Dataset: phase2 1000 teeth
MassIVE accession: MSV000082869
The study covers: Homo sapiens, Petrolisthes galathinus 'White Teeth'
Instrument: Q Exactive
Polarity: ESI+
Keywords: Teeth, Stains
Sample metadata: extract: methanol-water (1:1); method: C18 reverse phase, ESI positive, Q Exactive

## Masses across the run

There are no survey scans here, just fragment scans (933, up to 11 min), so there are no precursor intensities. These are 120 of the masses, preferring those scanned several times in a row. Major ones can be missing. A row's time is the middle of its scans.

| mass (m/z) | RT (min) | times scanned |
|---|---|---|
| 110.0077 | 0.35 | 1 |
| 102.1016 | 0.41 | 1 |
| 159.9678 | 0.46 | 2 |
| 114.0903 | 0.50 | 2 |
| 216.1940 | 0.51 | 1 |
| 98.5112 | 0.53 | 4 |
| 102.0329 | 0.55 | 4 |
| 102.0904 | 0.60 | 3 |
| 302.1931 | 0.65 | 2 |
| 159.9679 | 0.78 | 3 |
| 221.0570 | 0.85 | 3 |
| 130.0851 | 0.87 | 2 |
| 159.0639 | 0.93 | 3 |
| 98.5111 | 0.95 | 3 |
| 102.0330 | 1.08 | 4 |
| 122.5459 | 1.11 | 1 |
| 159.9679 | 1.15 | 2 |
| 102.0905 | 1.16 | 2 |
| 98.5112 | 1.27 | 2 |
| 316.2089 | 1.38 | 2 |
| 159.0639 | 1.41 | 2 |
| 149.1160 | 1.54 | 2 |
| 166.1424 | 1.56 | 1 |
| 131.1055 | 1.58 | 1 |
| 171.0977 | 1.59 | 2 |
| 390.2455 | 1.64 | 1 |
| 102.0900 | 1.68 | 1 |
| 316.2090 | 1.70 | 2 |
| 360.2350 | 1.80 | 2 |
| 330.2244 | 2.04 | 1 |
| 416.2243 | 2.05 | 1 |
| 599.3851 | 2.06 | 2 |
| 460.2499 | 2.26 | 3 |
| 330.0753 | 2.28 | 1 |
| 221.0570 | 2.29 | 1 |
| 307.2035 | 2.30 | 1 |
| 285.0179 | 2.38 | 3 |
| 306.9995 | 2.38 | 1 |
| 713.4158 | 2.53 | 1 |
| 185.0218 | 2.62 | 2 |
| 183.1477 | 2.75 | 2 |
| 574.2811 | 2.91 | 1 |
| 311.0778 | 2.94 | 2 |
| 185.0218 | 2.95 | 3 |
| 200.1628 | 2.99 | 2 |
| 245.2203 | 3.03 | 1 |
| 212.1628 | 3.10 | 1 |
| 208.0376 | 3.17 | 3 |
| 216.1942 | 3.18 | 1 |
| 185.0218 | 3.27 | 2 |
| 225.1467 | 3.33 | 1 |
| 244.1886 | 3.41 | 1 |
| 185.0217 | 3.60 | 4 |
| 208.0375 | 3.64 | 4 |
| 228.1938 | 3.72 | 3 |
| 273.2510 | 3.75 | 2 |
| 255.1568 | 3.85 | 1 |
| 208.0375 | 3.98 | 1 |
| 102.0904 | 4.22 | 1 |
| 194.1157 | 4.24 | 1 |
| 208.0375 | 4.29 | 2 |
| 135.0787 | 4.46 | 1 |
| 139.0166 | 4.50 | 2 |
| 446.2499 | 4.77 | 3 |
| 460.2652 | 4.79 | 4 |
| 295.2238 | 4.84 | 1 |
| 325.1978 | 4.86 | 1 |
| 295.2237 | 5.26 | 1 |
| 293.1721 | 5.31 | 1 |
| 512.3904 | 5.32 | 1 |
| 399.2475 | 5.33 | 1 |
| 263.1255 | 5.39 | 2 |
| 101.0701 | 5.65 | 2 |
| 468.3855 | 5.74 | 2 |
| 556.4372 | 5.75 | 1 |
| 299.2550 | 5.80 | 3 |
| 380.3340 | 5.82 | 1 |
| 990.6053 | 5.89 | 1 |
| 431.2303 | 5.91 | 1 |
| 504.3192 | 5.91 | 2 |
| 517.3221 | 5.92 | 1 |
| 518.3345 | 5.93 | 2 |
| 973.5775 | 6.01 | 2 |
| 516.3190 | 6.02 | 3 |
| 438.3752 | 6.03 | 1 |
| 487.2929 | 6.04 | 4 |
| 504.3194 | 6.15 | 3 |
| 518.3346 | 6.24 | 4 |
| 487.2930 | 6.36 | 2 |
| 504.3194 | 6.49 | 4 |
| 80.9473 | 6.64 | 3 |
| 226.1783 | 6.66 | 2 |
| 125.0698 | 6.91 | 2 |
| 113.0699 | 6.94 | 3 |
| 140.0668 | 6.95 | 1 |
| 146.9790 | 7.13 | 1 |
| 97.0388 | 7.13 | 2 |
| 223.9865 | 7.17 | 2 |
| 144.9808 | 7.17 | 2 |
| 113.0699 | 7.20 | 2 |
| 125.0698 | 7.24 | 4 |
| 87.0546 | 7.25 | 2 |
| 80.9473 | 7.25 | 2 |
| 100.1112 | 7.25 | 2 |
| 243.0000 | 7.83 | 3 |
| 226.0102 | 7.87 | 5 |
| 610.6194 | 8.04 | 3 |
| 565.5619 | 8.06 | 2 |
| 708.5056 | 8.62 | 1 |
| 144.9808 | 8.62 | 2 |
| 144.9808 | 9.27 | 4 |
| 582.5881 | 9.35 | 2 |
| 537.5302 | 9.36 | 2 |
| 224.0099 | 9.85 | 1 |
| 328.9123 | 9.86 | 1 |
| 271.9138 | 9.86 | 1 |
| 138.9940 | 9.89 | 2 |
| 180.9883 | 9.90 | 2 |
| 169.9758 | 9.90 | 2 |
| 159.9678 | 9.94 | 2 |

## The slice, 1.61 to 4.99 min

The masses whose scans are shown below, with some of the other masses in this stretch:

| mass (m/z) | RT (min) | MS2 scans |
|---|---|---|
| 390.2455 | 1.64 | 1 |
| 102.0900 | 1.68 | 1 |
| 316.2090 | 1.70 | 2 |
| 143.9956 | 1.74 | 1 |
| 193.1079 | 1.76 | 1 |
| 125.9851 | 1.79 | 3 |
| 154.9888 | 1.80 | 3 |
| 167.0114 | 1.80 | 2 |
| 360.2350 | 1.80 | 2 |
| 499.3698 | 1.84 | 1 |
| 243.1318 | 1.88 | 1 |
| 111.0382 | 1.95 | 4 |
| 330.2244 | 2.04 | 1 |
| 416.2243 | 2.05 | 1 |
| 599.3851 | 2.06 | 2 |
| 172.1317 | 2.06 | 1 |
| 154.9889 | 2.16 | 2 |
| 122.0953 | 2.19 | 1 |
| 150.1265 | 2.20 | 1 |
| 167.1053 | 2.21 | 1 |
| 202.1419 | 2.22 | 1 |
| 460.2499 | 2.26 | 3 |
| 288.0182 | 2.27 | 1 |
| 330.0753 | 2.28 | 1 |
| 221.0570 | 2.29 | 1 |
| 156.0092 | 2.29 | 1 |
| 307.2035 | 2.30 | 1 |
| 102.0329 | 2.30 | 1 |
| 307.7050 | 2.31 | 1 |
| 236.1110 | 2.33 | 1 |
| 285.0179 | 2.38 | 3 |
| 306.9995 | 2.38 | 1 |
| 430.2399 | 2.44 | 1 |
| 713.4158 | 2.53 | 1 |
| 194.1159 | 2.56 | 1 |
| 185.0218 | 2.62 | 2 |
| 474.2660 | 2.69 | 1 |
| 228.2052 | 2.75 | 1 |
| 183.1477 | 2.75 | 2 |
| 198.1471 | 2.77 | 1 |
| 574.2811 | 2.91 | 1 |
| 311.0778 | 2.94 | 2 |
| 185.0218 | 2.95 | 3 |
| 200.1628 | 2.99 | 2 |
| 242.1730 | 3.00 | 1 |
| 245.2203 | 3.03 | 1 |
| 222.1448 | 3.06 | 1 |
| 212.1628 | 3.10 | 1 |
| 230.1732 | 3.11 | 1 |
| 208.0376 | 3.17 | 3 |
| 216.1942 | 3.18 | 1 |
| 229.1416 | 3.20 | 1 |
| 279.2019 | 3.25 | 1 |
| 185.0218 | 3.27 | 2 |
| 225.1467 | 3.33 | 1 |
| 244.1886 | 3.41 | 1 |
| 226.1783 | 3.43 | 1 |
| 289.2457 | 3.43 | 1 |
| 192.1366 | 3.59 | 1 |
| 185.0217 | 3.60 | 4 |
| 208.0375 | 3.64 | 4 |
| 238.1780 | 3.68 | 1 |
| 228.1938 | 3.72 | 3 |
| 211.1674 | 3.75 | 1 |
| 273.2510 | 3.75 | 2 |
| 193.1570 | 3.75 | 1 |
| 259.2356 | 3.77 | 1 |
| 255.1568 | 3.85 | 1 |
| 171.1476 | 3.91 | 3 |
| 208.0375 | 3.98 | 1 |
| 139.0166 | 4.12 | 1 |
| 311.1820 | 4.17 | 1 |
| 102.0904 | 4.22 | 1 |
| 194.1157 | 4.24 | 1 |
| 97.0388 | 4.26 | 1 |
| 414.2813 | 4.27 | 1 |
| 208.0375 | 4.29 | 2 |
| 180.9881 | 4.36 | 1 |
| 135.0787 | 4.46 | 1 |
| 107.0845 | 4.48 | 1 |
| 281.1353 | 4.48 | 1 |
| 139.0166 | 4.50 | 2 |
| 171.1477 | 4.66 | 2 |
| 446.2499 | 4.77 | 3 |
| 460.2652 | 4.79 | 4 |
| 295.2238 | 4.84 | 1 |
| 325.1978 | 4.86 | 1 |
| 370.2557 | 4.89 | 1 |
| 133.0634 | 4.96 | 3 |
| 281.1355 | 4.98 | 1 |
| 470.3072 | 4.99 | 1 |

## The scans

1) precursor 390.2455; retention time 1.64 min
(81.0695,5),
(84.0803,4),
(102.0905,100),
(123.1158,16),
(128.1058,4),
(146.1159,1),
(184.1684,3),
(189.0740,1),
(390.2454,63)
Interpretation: C19H36NO7+; most likely C19H35NO7 as [M+H]+. No structure assigned. Estimated probability 0.70.
Fragment ions:
  81.0695 C6H9+
  102.0905 C5H12NO+
  123.1158 C9H15+
  390.2454 C19H36NO7+ (precursor)

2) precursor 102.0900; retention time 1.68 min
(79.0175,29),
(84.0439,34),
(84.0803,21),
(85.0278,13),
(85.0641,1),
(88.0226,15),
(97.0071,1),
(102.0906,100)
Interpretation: Ion formula C5H12NO+; adduct and structure open.

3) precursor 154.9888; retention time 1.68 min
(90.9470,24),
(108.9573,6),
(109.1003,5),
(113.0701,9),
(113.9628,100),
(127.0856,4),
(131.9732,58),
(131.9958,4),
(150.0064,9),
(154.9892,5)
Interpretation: Likely inorganic or metal-containing ion. Estimated probability 0.80.

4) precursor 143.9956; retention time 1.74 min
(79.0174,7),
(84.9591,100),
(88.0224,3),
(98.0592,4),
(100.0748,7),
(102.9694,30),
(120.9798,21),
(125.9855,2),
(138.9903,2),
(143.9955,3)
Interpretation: Reads as calcium adduct ion (CaC3H6NO3+). Estimated probability 0.58.

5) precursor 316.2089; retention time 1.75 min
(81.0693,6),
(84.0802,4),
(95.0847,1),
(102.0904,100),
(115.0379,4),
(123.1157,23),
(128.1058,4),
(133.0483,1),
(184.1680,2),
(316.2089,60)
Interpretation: C16H30NO5+; most likely C16H29NO5 as [M+H]+. No structure assigned. Estimated probability 0.91. Class: Fatty Acyls.
Fragment ions:
  81.0693 C6H9+
  84.0802 C5H10N+
  102.0904 C5H12NO+
  123.1157 C9H15+
  316.2089 C16H30NO5+ (precursor)
Ranked candidates for C16H29NO5 [M+H]+:
  COC(=O)CCC(=O)OCCN1C(C)(C)CC(O)CC1(C)C (0.11)
  CC1(C)CC(OC(=O)CCCC(=O)O)CC(C)(C)N1CCO (in silico) (0.03)
  COC(=O)CCC(=O)OC1CC(C)(C)N(CCO)C(C)(C)C1 (in silico) (0.03)
  not listed (0.83)

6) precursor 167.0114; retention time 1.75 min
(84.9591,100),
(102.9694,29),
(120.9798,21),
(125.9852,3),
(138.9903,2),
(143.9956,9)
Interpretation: Likely inorganic or metal-containing ion. Estimated probability 0.80.

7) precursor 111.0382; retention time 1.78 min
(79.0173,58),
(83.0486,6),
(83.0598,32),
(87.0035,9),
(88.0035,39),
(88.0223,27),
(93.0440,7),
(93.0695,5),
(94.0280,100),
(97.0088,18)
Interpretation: Formula: undetermined. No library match.

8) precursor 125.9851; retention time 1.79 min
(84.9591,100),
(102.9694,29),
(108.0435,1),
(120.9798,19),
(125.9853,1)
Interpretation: Reads as calcium adduct ion (CaC3H4NO2+). Estimated probability 0.65.

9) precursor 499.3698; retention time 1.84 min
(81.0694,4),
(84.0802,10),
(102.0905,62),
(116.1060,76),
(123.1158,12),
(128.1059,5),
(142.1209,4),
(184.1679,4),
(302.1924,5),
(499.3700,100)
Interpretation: C27H51N2O6+; most likely C27H50N2O6 as [M+H]+. No structure assigned. Estimated probability 0.97.
Fragment ions:
  81.0694 C6H9+
  84.0802 C5H10N+
  102.0905 C5H12NO+
  116.1060 C6H14NO+
  123.1158 C9H15+
  128.1059 C7H14NO+
  142.1209 C8H16NO+
  184.1679 C11H22NO+
  302.1924 C15H28NO5+
  499.3700 C27H51N2O6+ (precursor)

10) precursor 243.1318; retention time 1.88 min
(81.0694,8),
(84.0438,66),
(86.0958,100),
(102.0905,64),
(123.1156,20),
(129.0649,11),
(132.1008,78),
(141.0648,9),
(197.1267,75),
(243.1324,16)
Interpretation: Ion formula C11H19N2O4+; adduct and structure open. Estimated probability 1.00. Class: Carboxylic acids and derivatives.
Fragment ions:
  81.0694 C6H9+
  84.0438 C4H6NO+
  86.0958 C5H12N+
  102.0905 C5H12NO+
  123.1156 C9H15+
  129.0649 C5H9N2O2+
  132.1008 C6H14NO2+
  141.0648 C6H9N2O2+
  197.1267 C10H17N2O2+ (CH2O2 lost)
  243.1324 C11H19N2O4+ (precursor)
Ranked candidates:
  Pyroglutamylleucine, CC(C)CC(NC(=O)C1CCC(=O)N1)C(=O)O as [M+H]+ (0.22)
  CC(C)CC1NC(=O)C(CCC(=O)O)NC1=O as [M+H]+ (0.11)
  Glu-Leu, CC(C)CC(NC(=O)C(N)CCC(=O)O)C(=O)O as [M+H-H2O]+ (0.06)
  PyroglutamylIsoleucine, CCC(C)C(NC(=O)C1CCC(=O)N1)C(=O)O as [M+H]+ (0.04)
  not listed (0.57)

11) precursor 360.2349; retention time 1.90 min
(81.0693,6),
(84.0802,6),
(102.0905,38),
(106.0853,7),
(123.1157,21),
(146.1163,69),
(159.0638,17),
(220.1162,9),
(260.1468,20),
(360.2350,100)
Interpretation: C18H34NO6+; most likely C18H33NO6 as [M+H]+. No structure assigned. Estimated probability 0.99.
Fragment ions:
  81.0693 C6H9+
  84.0802 C5H10N+
  102.0905 C5H12NO+
  106.0853 C4H12NO2+
  123.1157 C9H15+
  146.1163 C7H16NO2+
  159.0638 C7H11O4+
  220.1162 C9H18NO5+
  260.1468 C12H22NO5+
  360.2350 C18H34NO6+ (precursor)
Ranked candidates for C18H33NO6 [M+H]+:
  COC(=O)CCC(=O)OC1CC(C)(C)N(OCC(C)(C)O)C(C)(C)C1 (0.04)
  CC(C)(O)CON1C(C)(C)CC(OC(=O)CCCC(=O)O)CC1(C)C (0.03)
  CC1(C)CC(O)CC(C)(C)N1CCOCCOC(=O)CCCC(=O)O (in silico) (0.03)
  not listed (0.90)

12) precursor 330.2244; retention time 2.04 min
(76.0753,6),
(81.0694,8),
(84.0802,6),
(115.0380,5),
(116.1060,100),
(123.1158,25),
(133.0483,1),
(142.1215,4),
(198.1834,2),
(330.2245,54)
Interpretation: C17H32NO5+; most likely C17H31NO5 as [M+H]+. No structure assigned. Estimated probability 0.97. Class: Fatty Acyls.
Fragment ions:
  76.0753 C3H10NO+
  81.0694 C6H9+
  84.0802 C5H10N+
  115.0380 C5H7O3+
  116.1060 C6H14NO+
  123.1158 C9H15+
  142.1215 C8H16NO+
  330.2245 C17H32NO5+ (precursor)
Ranked candidates for C17H31NO5 [M+H]+:
  COCCN1C(C)(C)CC(OC(=O)CCCC(=O)O)CC1(C)C (in silico) (0.09)
  COCCN1C(C)(C)CC(OC(=O)CCC(=O)OC)CC1(C)C (in silico) (0.06)
  not listed (0.85)

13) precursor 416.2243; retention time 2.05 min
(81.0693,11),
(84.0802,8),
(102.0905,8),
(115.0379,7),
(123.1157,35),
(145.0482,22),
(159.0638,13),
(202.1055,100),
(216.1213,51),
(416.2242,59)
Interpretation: C20H34NO8+; most likely C20H33NO8 as [M+H]+. No structure assigned. Estimated probability 0.95.
Fragment ions:
  81.0693 C6H9+
  84.0802 C5H10N+
  102.0905 C5H12NO+
  115.0379 C5H7O3+
  123.1157 C9H15+
  145.0482 C6H9O4+
  159.0638 C7H11O4+
  202.1055 C9H16NO4+
  216.1213 C10H18NO4+
  416.2242 C20H34NO8+ (precursor)

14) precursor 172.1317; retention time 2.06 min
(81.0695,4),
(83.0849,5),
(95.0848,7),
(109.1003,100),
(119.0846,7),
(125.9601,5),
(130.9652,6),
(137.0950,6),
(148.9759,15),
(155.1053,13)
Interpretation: C9H18NO2+; most likely C9H14O2 as [M+NH4]+. No structure assigned. Estimated probability 0.82.
Fragment ions:
  81.0695 C6H9+ (C3H9NO2 lost)
  83.0849 C6H11+ (C3H7NO2 lost)
  95.0848 C7H11+ (C2H7NO2 lost)
  109.1003 C8H13+ (CH5NO2 lost)
  119.0846 C9H11+ (2 H2O + NH3 lost)
  137.0950 C9H13O+ (H2O + NH3 lost)
  155.1053 C9H15O2+ (NH3 lost)

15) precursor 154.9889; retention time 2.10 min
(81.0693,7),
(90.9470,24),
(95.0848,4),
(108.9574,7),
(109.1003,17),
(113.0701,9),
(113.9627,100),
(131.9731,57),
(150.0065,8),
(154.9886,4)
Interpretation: Reads as iron adduct ion (FeC4H7N2O+). Estimated probability 0.92.

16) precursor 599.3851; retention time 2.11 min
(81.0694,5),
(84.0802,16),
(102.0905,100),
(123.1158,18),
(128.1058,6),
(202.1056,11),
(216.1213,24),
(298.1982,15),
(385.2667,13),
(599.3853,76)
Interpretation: Low-mass fragments fit 123.1158 C9H15+, 84.0802 C5H10N+, 81.0694 C6H9+. Possible markers: 84.0802 (lysine or pipecolate immonium). Formula: undetermined. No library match.

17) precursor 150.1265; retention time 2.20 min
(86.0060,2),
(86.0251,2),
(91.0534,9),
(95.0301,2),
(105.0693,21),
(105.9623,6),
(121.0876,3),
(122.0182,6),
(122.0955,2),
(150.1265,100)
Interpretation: Ion formula C10H16N+; adduct and structure open. Estimated probability 0.92.
Fragment ions:
  91.0534 C7H7+ (C3H9N lost)
  105.0693 C8H9+ (C2H7N lost)
  121.0876 C8H11N+•
  122.0955 C8H12N+ (C2H4 lost)
  150.1265 C10H16N+ (precursor)

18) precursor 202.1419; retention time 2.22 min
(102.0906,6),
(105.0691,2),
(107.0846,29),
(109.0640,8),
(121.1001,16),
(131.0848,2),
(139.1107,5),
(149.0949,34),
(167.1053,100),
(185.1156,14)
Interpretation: C10H20NO3+; most likely C10H16O3 as [M+NH4]+. No structure assigned. Estimated probability 0.99. Class: Lactones.
Fragment ions:
  107.0846 C8H11+
  109.0640 C7H9O+
  121.1001 C9H13+
  139.1107 C9H15O+ (CH5NO2 lost)
  149.0949 C10H13O+ (2 H2O + NH3 lost)
  167.1053 C10H15O2+ (H2O + NH3 lost)
  185.1156 C10H17O3+ (NH3 lost)
Ranked candidates for C10H16O3 [M+NH4]+:
  CC(=O)CCCCC1CCC(=O)O1 (in silico) (0.17)
  CC(=O)CCC1CC(=O)OC1(C)C (0.03)
  6,6-dimethyl-5-(2-oxopropyl)oxan-2-one, CC(=O)CC1CCC(=O)OC1(C)C (0.03)
  not listed (0.77)

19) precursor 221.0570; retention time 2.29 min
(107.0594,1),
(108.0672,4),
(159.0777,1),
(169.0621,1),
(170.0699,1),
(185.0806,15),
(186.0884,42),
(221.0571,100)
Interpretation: C10H10ClN4+; most likely C10H9ClN4 as [M+H]+. No structure assigned. Estimated probability 0.98.
Fragment ions:
  185.0806 C10H9N4+ (HCl lost)
  186.0884 C10H10N4+•
  221.0571 C10H10ClN4+ (precursor)
Ranked candidates for C10H9ClN4 [M+H]+:
  4-N-(6-chloropyridazin-3-yl)benzene-1,4-diamine, Nc1ccc(Nc2ccc(Cl)nn2)cc1 (0.23)
  4-N-(5-chloropyrimidin-2-yl)benzene-1,4-diamine, Nc1ccc(Nc2ncc(Cl)cn2)cc1 (0.04)
  Nc1ccc(Nc2nccc(Cl)n2)cc1 (in silico) (0.03)
  not listed (0.70)

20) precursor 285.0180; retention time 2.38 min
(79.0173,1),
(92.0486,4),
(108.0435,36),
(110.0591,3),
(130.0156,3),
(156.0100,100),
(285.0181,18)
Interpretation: [M+H]+, C10H9ClN4O2S, Nc1ccc(S(=O)(=O)Nc2ccc(Cl)nn2)cc1, Sulfachloropyridazine [level 2] No standard was run, so an isomer is possible. Class: Benzenoids > Benzene and substituted derivatives.
Fragment ions:
  92.0486 C6H6N+ from *c1ccc(N)cc1
  108.0435 C6H6NO+
  110.0591 C6H8NO+
  130.0156 C4H5ClN3+ from *Nc1ccc(Cl)nn1
  156.0100 C6H6NO2S+ from *S(=O)(=O)c1ccc(N)cc1
  285.0181 C10H10ClN4O2S+ (precursor)

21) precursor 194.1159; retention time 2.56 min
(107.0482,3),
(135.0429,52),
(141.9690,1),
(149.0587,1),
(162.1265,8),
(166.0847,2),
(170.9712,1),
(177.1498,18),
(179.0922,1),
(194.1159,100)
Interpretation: Ion formula C11H16NO2+; adduct and structure open. Estimated probability 1.00.
Fragment ions:
  107.0482 C7H7O+ (C4H9NO lost)
  135.0429 C8H7O2+ (C3H9N lost)
  194.1159 C11H16NO2+ (precursor)

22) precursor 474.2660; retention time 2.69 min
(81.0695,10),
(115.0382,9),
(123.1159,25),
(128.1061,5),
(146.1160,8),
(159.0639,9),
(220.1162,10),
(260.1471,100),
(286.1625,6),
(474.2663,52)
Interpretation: C23H40NO9+; most likely C23H39NO9 as [M+H]+. No structure assigned. Estimated probability 0.94. Class: Carboxylic acids and derivatives.
Fragment ions:
  81.0695 C6H9+
  115.0382 C5H7O3+
  123.1159 C9H15+
  128.1061 C7H14NO+
  146.1160 C7H16NO2+
  159.0639 C7H11O4+
  220.1162 C9H18NO5+
  260.1471 C12H22NO5+
  286.1625 C14H24NO5+
  474.2663 C23H40NO9+ (precursor)
Ranked candidates for C23H39NO9 [M+H]+:
  COC(=O)CCC(=O)OCCOCCN1C(C)(C)CC(OC(=O)CCC(=O)OC)CC1(C)C (in silico) (0.22)
  not listed (0.78)

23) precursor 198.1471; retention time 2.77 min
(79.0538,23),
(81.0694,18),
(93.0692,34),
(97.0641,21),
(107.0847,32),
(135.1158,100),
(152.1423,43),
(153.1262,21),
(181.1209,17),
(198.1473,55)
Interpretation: Ion formula C11H20NO2+; adduct and structure open. Estimated probability 1.00.
Fragment ions:
  79.0538 C6H7+
  81.0694 C6H9+
  93.0692 C7H9+
  97.0641 C6H9O+
  107.0847 C8H11+ (C3H9NO2 lost)
  135.1158 C10H15+ (CH5NO2 lost)
  152.1423 C10H18N+ (CH2O2 lost)
  153.1262 C10H17O+ (CH3NO lost)
  181.1209 C11H17O2+ (NH3 lost)
  198.1473 C11H20NO2+ (precursor)

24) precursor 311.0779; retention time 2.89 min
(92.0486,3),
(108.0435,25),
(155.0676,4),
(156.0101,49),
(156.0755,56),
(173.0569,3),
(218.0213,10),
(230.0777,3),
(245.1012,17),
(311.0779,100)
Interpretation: Sulfadimethoxine, C12H14N4O4S, [M+H]+, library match (level 2). SMILES N(c1cc(OC)nc(OC)n1)S(=O)(=O)c1ccc(N)cc1 Stereochemistry is not determined. (Benzenoids > Benzene and substituted derivatives).
Fragment ions:
  92.0486 C6H6N+ from *c1ccc(N)cc1
  108.0435 C6H6NO+
  156.0101 C6H6NO2S+ from *S(=O)(=O)c1ccc(N)cc1
  156.0755 C6H10N3O2+ from *Nc1cc(OC)nc(OC)n1
  218.0213 C6H8N3O4S+ from *S(=O)(=O)Nc1cc(OC)nc(OC)n1
  245.1012 C12H13N4O2+ (H2O2S lost)
  311.0779 C12H15N4O4S+ (precursor)

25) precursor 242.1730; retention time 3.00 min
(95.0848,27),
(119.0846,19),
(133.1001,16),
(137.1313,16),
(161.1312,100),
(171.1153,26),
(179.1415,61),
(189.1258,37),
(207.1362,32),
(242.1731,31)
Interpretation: Ion formula C13H24NO3+; adduct and structure open. Estimated probability 0.99.
Fragment ions:
  95.0848 C7H11+
  119.0846 C9H11+
  133.1001 C10H13+
  137.1313 C10H17+
  161.1312 C12H17+
  171.1153 C13H15+
  179.1415 C12H19O+ (CH5NO2 lost)
  189.1258 C13H17O+ (2 H2O + NH3 lost)
  207.1362 C13H19O2+ (H2O + NH3 lost)
  242.1731 C13H24NO3+ (precursor)

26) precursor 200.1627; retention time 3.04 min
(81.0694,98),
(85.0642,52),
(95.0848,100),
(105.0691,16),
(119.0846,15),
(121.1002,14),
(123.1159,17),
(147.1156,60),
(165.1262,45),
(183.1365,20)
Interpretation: Ion formula C11H22NO2+; adduct and structure open. Estimated probability 0.96.
Fragment ions:
  81.0694 C6H9+
  85.0642 C5H9O+
  95.0848 C7H11+
  105.0691 C8H9+
  119.0846 C9H11+
  121.1002 C9H13+
  123.1159 C9H15+ (C2H7NO2 lost)
  147.1156 C11H15+ (2 H2O + NH3 lost)
  165.1262 C11H17O+ (H2O + NH3 lost)
  183.1365 C11H19O2+ (NH3 lost)

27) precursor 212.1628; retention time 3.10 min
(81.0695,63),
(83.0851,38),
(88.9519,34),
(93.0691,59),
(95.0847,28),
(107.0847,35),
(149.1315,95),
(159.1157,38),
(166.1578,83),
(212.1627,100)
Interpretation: Ion formula C12H22NO2+; adduct and structure open. Estimated probability 1.00.
Fragment ions:
  81.0695 C6H9+
  83.0851 C6H11+
  93.0691 C7H9+
  95.0847 C7H11+
  107.0847 C8H11+
  149.1315 C11H17+ (CH5NO2 lost)
  159.1157 C12H15+ (2 H2O + NH3 lost)
  166.1578 C11H20N+ (CH2O2 lost)
  212.1627 C12H22NO2+ (precursor)

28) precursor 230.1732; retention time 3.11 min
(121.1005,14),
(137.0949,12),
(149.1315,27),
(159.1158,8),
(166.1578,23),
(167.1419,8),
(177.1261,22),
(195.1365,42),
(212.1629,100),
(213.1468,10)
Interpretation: C12H24NO3+; most likely C12H23NO3 as [M+H]+. No structure assigned. Estimated probability 0.96.
Fragment ions:
  121.1005 C9H13+
  137.0949 C9H13O+
  149.1315 C11H17+
  159.1158 C12H15+
  166.1578 C11H20N+ (CH2O2 + H2O lost)
  167.1419 C11H19O+ (CH5NO2 lost)
  177.1261 C12H17O+ (2 H2O + NH3 lost)
  195.1365 C12H19O2+ (H2O + NH3 lost)
  212.1629 C12H22NO2+ (H2O lost)
  213.1468 C12H21O3+ (NH3 lost)
Ranked candidates for C12H23NO3 [M+H]+:
  12-amino-12-oxododecanoic acid, NC(=O)CCCCCCCCCCC(=O)O (in silico) (0.21)
  not listed (0.79)

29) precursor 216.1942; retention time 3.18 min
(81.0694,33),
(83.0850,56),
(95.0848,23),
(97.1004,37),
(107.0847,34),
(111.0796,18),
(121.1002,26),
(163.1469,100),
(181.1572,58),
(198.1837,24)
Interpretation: Ion formula C12H26NO2+; adduct and structure open. Estimated probability 1.00.
Fragment ions:
  81.0694 C6H9+
  83.0850 C6H11+
  95.0848 C7H11+
  97.1004 C7H13+
  107.0847 C8H11+
  111.0796 C7H11O+
  121.1002 C9H13+
  163.1469 C12H19+ (2 H2O + NH3 lost)
  181.1572 C12H21O+ (H2O + NH3 lost)
  198.1837 C12H24NO+ (H2O lost)

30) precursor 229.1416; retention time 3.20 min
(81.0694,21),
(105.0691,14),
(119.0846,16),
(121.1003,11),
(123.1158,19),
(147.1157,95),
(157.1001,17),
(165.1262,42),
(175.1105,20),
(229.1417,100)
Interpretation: Tentative: FA 12:2;O2 (C12H20O4, [M+H]+). Compound class: fatty acid.
Fragment ions:
  81.0694 C6H9+
  105.0691 C8H9+
  119.0846 C9H11+
  121.1003 C9H13+
  123.1158 C9H15+
  147.1157 C11H15+
  157.1001 C12H13+
  165.1262 C11H17O+ (CH2O2 + H2O lost)
  175.1105 C12H15O+ (3 H2O lost)
  229.1417 C12H21O4+ (precursor)

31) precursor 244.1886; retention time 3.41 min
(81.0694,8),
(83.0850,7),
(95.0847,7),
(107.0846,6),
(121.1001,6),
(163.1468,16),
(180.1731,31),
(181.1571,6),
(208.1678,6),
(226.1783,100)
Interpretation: C13H26NO3+; most likely C13H25NO3 as [M+H]+. No structure assigned. Estimated probability 0.99. Class: Fatty Acyls.
Fragment ions:
  81.0694 C6H9+
  83.0850 C6H11+
  95.0847 C7H11+
  107.0846 C8H11+
  121.1001 C9H13+
  163.1468 C12H19+
  180.1731 C12H22N+ (CH2O2 + H2O lost)
  181.1571 C12H21O+ (CH5NO2 lost)
  208.1678 C13H22NO+ (2 H2O lost)
  226.1783 C13H24NO2+ (H2O lost)
Ranked candidates for C13H25NO3 [M+H]+:
  13-amino-13-oxotridecanoic acid, NC(=O)CCCCCCCCCCCC(=O)O (in silico) (0.21)
  not listed (0.79)

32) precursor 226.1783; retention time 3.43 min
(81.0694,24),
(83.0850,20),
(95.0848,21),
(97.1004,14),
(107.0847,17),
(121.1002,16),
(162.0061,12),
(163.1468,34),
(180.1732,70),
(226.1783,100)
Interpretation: Appears at about the same time as scan 31, and the two masses fit one molecule, C13H25NO3, as [M+H]+ there and [M+H-H2O]+ here. The ion is then C13H24NO2+.
Fragment ions:
  81.0694 C6H9+
  83.0850 C6H11+
  95.0848 C7H11+
  97.1004 C7H13+
  107.0847 C8H11+
  121.1002 C9H13+
  163.1468 C12H19+ (CH5NO2 lost)
  180.1732 C12H22N+ (CH2O2 lost)
  226.1783 C13H24NO2+ (precursor)

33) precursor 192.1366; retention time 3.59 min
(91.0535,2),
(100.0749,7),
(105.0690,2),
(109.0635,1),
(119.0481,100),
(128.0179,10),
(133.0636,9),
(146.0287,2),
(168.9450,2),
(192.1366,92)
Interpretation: Ion formula C12H18NO+; adduct and structure open. Estimated probability 1.00. Class: Benzene and substituted derivatives.
Fragment ions:
  100.0749 C5H10NO+ (C7H8 lost)
  119.0481 C8H7O+ (C4H11N lost)
  133.0636 C9H9O+ (C3H9N lost)
  192.1366 C12H18NO+ (precursor)

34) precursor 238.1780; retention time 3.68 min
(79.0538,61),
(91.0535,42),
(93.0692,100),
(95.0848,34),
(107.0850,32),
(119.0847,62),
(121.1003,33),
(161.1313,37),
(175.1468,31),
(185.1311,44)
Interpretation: Ion formula C14H24NO2+; adduct and structure open. Estimated probability 0.94.
Fragment ions:
  79.0538 C6H7+
  91.0535 C7H7+
  93.0692 C7H9+
  95.0848 C7H11+
  107.0850 C8H11+
  119.0847 C9H11+
  121.1003 C9H13+
  161.1313 C12H17+ (C2H7NO2 lost)
  175.1468 C13H19+ (CH5NO2 lost)
  185.1311 C14H17+ (2 H2O + NH3 lost)

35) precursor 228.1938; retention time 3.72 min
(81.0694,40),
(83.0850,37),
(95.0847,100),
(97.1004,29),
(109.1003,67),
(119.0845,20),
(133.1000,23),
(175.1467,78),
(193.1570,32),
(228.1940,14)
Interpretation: Ion formula C13H26NO2+; adduct and structure open. Estimated probability 1.00. Class: Fatty Acyls.
Fragment ions:
  81.0694 C6H9+
  83.0850 C6H11+
  95.0847 C7H11+
  97.1004 C7H13+
  109.1003 C8H13+
  119.0845 C9H11+
  133.1000 C10H13+
  175.1467 C13H19+ (2 H2O + NH3 lost)
  193.1570 C13H21O+ (H2O + NH3 lost)
  228.1940 C13H26NO2+ (precursor)

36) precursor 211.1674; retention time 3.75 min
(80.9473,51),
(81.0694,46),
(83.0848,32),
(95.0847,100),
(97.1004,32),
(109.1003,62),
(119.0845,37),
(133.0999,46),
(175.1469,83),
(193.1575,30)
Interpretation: Ion formula C13H23O2+; adduct and structure open. Estimated probability 1.00.
Fragment ions:
  81.0694 C6H9+
  83.0848 C6H11+
  95.0847 C7H11+
  97.1004 C7H13+
  109.1003 C8H13+
  133.0999 C10H13+
  175.1469 C13H19+ (2 H2O lost)
  193.1575 C13H21O+ (H2O lost)

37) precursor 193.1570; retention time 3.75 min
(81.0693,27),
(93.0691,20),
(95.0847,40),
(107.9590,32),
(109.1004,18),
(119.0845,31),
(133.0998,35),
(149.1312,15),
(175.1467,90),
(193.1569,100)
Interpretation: Ion formula C13H21O+; adduct and structure open. Possibly formed in the source. Estimated probability 1.00.
Fragment ions:
  81.0693 C6H9+
  93.0691 C7H9+
  95.0847 C7H11+ (C6H10O lost)
  109.1004 C8H13+ (C5H8O lost)
  119.0845 C9H11+ (C4H10O lost)
  133.0998 C10H13+ (C3H8O lost)
  149.1312 C11H17+ (C2H4O lost)
  175.1467 C13H19+ (H2O lost)
  193.1569 C13H21O+ (precursor)

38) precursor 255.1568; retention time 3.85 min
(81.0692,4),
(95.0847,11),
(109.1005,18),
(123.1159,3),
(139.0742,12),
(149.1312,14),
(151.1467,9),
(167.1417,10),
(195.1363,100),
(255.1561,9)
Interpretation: Ion formula C14H23O4+; adduct and structure open. Estimated probability 0.99.
Fragment ions:
  81.0692 C6H9+
  95.0847 C7H11+
  109.1005 C8H13+
  139.0742 C8H11O2+
  149.1312 C11H17+
  151.1467 C11H19+
  167.1417 C11H19O+ (C3H4O3 lost)
  195.1363 C12H19O2+ (C2H4O2 lost)
  255.1561 C14H23O4+ (precursor)

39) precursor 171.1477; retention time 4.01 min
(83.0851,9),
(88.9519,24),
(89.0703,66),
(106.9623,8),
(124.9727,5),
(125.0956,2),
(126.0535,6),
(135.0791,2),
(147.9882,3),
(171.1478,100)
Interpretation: C9H19N2O+; most likely C9H18N2O as [M+H]+. No structure assigned. Estimated probability 0.93.
Fragment ions:
  83.0851 C6H11+ (C3H8N2O lost)
  89.0703 C3H9N2O+ (C6H10 lost)
  171.1478 C9H19N2O+ (precursor)
Ranked candidates for C9H18N2O [M+H]+:
  2-amino-N-cyclohexylpropanamide, CC(N)C(=O)NC1CCCCC1 (0.14)
  1-Cyclohexyl-3-ethylurea, CCNC(=O)NC1CCCCC1 (0.06)
  not listed (0.80)

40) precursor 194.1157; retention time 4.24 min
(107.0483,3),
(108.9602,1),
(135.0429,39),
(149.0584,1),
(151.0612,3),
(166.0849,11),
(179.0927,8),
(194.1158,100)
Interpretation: Ion formula C11H16NO2+; adduct and structure open. Estimated probability 1.00.
Fragment ions:
  107.0483 C7H7O+ (C4H9NO lost)
  135.0429 C8H7O2+ (C3H9N lost)
  166.0849 C9H12NO2+ (C2H4 lost)
  179.0927 C10H13NO2+•
  194.1158 C11H16NO2+ (precursor)
Ranked candidates:
  Ethyl 4-(dimethylamino)benzoate, CCOC(=O)c1ccc(N(C)C)cc1 as [M+H]+ (0.24)
  2-ethoxy-4-[1-hydroxy-2-(methylamino)ethyl]phenol, CCOc1cc(C(O)CNC)ccc1O as [M+H-H2O]+ (0.07)
  not listed (0.69)

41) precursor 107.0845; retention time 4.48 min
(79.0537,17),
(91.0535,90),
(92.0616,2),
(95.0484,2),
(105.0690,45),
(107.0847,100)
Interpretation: Ion formula C8H11+; adduct and structure open. Estimated probability 1.00.
Fragment ions:
  79.0537 C6H7+ (C2H4 lost)
  91.0535 C7H7+ (CH4 lost)
  107.0847 C8H11+ (precursor)
Ranked candidates for C8H12O [M+H-H2O]+:
  2,5-dimethylcyclohexa-2,4-dien-1-ol, CC1=CC=C(C)C(O)C1 (0.07)
  1,5-dimethylcyclohexa-2,4-dien-1-ol, CC1=CC=CC(C)(O)C1 (0.06)
  1,4-dimethylcyclohexa-2,4-dien-1-ol, CC1=CCC(C)(O)C=C1 (0.05)
  not listed (0.82)

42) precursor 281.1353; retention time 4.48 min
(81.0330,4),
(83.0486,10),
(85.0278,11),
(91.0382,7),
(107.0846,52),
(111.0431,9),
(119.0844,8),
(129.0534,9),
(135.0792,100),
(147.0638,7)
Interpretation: Ion formula C15H21O5+; adduct and structure open. Estimated probability 0.99.
Fragment ions:
  81.0330 C5H5O+
  83.0486 C5H7O+
  85.0278 C4H5O2+
  91.0382 C3H7O3+
  107.0846 C8H11+
  111.0431 C6H7O2+
  119.0844 C9H11+
  129.0534 C6H9O3+
  135.0792 C9H11O+
  147.0638 C6H11O4+
Ranked candidates for C15H22O6 [M+H-H2O]+:
  Cc1ccc(C2OC(CO)C(O)C(C(O)CO)O2)cc1C (0.09)
  Cc1ccc(C2OCC(O)C(C(O)C(O)CO)O2)c(C)c1 (0.05)
  not listed (0.86)

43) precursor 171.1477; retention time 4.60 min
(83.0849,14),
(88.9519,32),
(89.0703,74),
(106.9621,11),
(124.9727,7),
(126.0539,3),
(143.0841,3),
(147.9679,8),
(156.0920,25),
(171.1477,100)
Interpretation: C9H19N2O+; most likely C9H18N2O as [M+H]+. No structure assigned. Estimated probability 0.95.
Fragment ions:
  83.0849 C6H11+ (C3H8N2O lost)
  89.0703 C3H9N2O+ (C6H10 lost)
  171.1477 C9H19N2O+ (precursor)

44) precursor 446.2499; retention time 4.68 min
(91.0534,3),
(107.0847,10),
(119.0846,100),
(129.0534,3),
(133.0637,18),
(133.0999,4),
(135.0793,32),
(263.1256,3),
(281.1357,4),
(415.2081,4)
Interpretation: C25H36NO6+; most likely C25H32O6 as [M+NH4]+. No structure assigned. Estimated probability 0.90.
Fragment ions:
  107.0847 C8H11+
  119.0846 C9H11+
  133.0637 C9H9O+
  135.0793 C9H11O+
  281.1357 C15H21O5+
  415.2081 C24H31O6+ (CH5N lost)
Ranked candidates for C25H32O6 [M+NH4]+:
  Cc1ccc(C2OC(C(O)CO)C3OC(c4ccc(C)c(C)c4)OC(C)C3O2)cc1C (0.13)
  Cc1ccc(C2OC3COC(c4ccc(C(C)C)cc4)OC3C(C(O)CO)O2)cc1C (0.09)
  Cc1ccc(C2OCC3OC(c4ccc(C(C)C)cc4)OC(C(O)CO)C3O2)cc1C (0.05)
  not listed (0.73)

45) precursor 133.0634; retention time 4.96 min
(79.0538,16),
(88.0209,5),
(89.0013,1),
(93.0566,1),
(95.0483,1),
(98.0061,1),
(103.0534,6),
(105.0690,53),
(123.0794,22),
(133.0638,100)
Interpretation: Ion formula C9H9O+; adduct and structure open. Estimated probability 1.00. Class: Benzene and substituted derivatives.
Fragment ions:
  79.0538 C6H7+ (C3H2O lost)
  103.0534 C8H7+ (CH2O lost)
  105.0690 C8H9+ (CO lost)
  133.0638 C9H9O+ (precursor)

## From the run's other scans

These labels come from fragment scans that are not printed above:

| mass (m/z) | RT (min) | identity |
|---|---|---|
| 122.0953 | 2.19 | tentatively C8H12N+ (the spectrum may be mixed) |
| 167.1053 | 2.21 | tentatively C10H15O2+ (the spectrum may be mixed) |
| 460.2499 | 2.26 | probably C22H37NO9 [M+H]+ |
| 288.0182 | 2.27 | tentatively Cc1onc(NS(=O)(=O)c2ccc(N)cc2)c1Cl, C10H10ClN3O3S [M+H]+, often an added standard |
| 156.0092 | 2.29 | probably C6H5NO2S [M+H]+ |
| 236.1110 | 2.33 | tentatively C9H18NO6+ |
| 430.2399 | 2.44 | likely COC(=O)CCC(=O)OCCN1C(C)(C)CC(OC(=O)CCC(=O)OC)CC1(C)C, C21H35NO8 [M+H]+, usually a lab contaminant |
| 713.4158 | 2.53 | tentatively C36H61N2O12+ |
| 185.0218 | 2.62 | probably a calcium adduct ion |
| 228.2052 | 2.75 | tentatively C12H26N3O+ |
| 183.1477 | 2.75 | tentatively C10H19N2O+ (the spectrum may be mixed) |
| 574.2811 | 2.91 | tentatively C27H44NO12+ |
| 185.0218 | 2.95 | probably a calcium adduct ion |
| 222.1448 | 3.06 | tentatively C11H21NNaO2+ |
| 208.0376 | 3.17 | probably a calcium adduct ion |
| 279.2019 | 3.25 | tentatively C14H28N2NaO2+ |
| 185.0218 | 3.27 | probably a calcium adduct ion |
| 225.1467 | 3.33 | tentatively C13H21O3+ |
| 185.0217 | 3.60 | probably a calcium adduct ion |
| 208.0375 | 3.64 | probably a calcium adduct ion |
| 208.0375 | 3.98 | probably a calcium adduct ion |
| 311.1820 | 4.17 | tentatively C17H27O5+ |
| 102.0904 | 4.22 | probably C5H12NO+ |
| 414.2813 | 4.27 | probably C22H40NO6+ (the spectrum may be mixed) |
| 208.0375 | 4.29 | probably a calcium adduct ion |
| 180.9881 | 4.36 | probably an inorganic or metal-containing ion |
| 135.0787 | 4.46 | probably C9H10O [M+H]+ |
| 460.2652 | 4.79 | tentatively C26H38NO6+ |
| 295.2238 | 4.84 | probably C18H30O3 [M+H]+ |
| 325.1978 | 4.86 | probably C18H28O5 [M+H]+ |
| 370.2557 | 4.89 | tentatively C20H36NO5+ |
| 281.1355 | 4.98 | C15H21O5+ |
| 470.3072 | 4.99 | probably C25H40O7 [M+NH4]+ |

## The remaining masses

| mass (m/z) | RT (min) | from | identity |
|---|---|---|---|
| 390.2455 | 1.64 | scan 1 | probably C19H35NO7 [M+H]+ |
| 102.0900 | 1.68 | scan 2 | probably C5H12NO+ |
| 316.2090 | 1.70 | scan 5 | probably C16H29NO5 [M+H]+ |
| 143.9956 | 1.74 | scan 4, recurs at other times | probably a calcium adduct ion (perhaps background, or a peak's tail) |
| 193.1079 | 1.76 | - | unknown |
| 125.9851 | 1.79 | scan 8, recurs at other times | probably a calcium adduct ion (perhaps background, or a peak's tail) |
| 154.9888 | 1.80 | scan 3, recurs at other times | probably an inorganic or metal-containing ion (perhaps background, or a peak's tail) |
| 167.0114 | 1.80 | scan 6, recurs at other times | probably an inorganic or metal-containing ion (perhaps background, or a peak's tail) |
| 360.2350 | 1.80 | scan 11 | probably C18H33NO6 [M+H]+ |
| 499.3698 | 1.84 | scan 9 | probably C27H50N2O6 [M+H]+ |
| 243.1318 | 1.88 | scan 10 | C11H19N2O4+ |
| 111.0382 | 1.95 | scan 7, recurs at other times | unknown (perhaps background, or a peak's tail) |
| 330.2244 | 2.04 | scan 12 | probably C17H31NO5 [M+H]+ |
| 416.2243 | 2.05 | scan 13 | probably C20H33NO8 [M+H]+ |
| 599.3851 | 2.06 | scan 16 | unknown |
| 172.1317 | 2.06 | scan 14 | probably C9H14O2 [M+NH4]+ |
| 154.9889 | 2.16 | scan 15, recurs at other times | probably an iron adduct ion (perhaps background, or a peak's tail) |
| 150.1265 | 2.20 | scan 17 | C10H16N+ |
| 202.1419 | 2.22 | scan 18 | probably C10H16O3 [M+NH4]+ |
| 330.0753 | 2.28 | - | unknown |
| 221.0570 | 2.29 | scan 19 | probably C10H9ClN4 [M+H]+ |
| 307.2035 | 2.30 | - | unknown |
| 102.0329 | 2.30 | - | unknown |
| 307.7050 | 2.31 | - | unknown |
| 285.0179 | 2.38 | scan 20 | putatively Sulfachloropyridazine, C10H9ClN4O2S [M+H]+, often an added standard |
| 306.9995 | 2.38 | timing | probably [M+Na]+ of the molecule that gives 285.0179 (putatively Sulfachloropyridazine), often an added standard |
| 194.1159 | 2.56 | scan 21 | C11H16NO2+ |
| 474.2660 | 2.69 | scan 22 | probably C23H39NO9 [M+H]+ |
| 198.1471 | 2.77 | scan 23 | C11H20NO2+ |
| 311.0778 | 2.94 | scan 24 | putatively Sulfadimethoxine, C12H14N4O4S [M+H]+, often an added standard |
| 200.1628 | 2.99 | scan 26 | C11H22NO2+ |
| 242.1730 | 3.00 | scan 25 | C13H24NO3+ |
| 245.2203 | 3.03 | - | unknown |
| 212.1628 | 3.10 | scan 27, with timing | probably [M+H-H2O]+ of the molecule that gives 230.1732 (C12H23NO3) |
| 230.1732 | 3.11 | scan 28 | probably C12H23NO3 [M+H]+ |
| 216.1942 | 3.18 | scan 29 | C12H26NO2+ |
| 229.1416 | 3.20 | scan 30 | tentatively FA 12:2;O2 or an isomer, C12H20O4 [M+H]+ |
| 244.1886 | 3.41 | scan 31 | probably C13H25NO3 [M+H]+ |
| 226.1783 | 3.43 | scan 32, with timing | probably [M+H-H2O]+ of the molecule that gives 244.1886 (C13H25NO3) |
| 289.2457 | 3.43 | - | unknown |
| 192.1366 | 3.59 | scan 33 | C12H18NO+ |
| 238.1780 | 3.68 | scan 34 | C14H24NO2+ |
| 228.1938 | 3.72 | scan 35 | C13H26NO2+ |
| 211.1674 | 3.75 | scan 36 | C13H23O2+ |
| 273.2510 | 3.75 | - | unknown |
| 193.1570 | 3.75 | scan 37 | C13H21O+ |
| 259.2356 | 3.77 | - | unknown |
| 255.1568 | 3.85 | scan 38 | C14H23O4+ |
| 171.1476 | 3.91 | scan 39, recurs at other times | probably C9H18N2O [M+H]+ (perhaps background, or a peak's tail) |
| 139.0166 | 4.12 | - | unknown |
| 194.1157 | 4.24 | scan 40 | C11H16NO2+ |
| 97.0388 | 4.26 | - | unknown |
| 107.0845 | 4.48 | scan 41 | C8H11+ |
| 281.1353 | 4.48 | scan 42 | C15H21O5+ |
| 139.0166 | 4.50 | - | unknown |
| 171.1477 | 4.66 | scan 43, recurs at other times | probably C9H18N2O [M+H]+ (perhaps background, or a peak's tail) |
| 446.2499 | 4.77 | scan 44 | probably C25H32O6 [M+NH4]+ |
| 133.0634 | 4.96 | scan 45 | C9H9O+ |

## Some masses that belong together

- At 2.38 min, 2 masses probably come from one molecule, putatively Sulfachloropyridazine (C10H9ClN4O2S), often an added standard: 285.0179 [M+H]+ and 306.9995 [M+Na]+.
- At 3.11 min, 2 masses probably come from one molecule, C12H23NO3: 230.1732 [M+H]+ and 212.1628 [M+H-H2O]+.
- At 3.41 min, 2 masses probably come from one molecule, C13H25NO3: 244.1886 [M+H]+ and 226.1783 [M+H-H2O]+.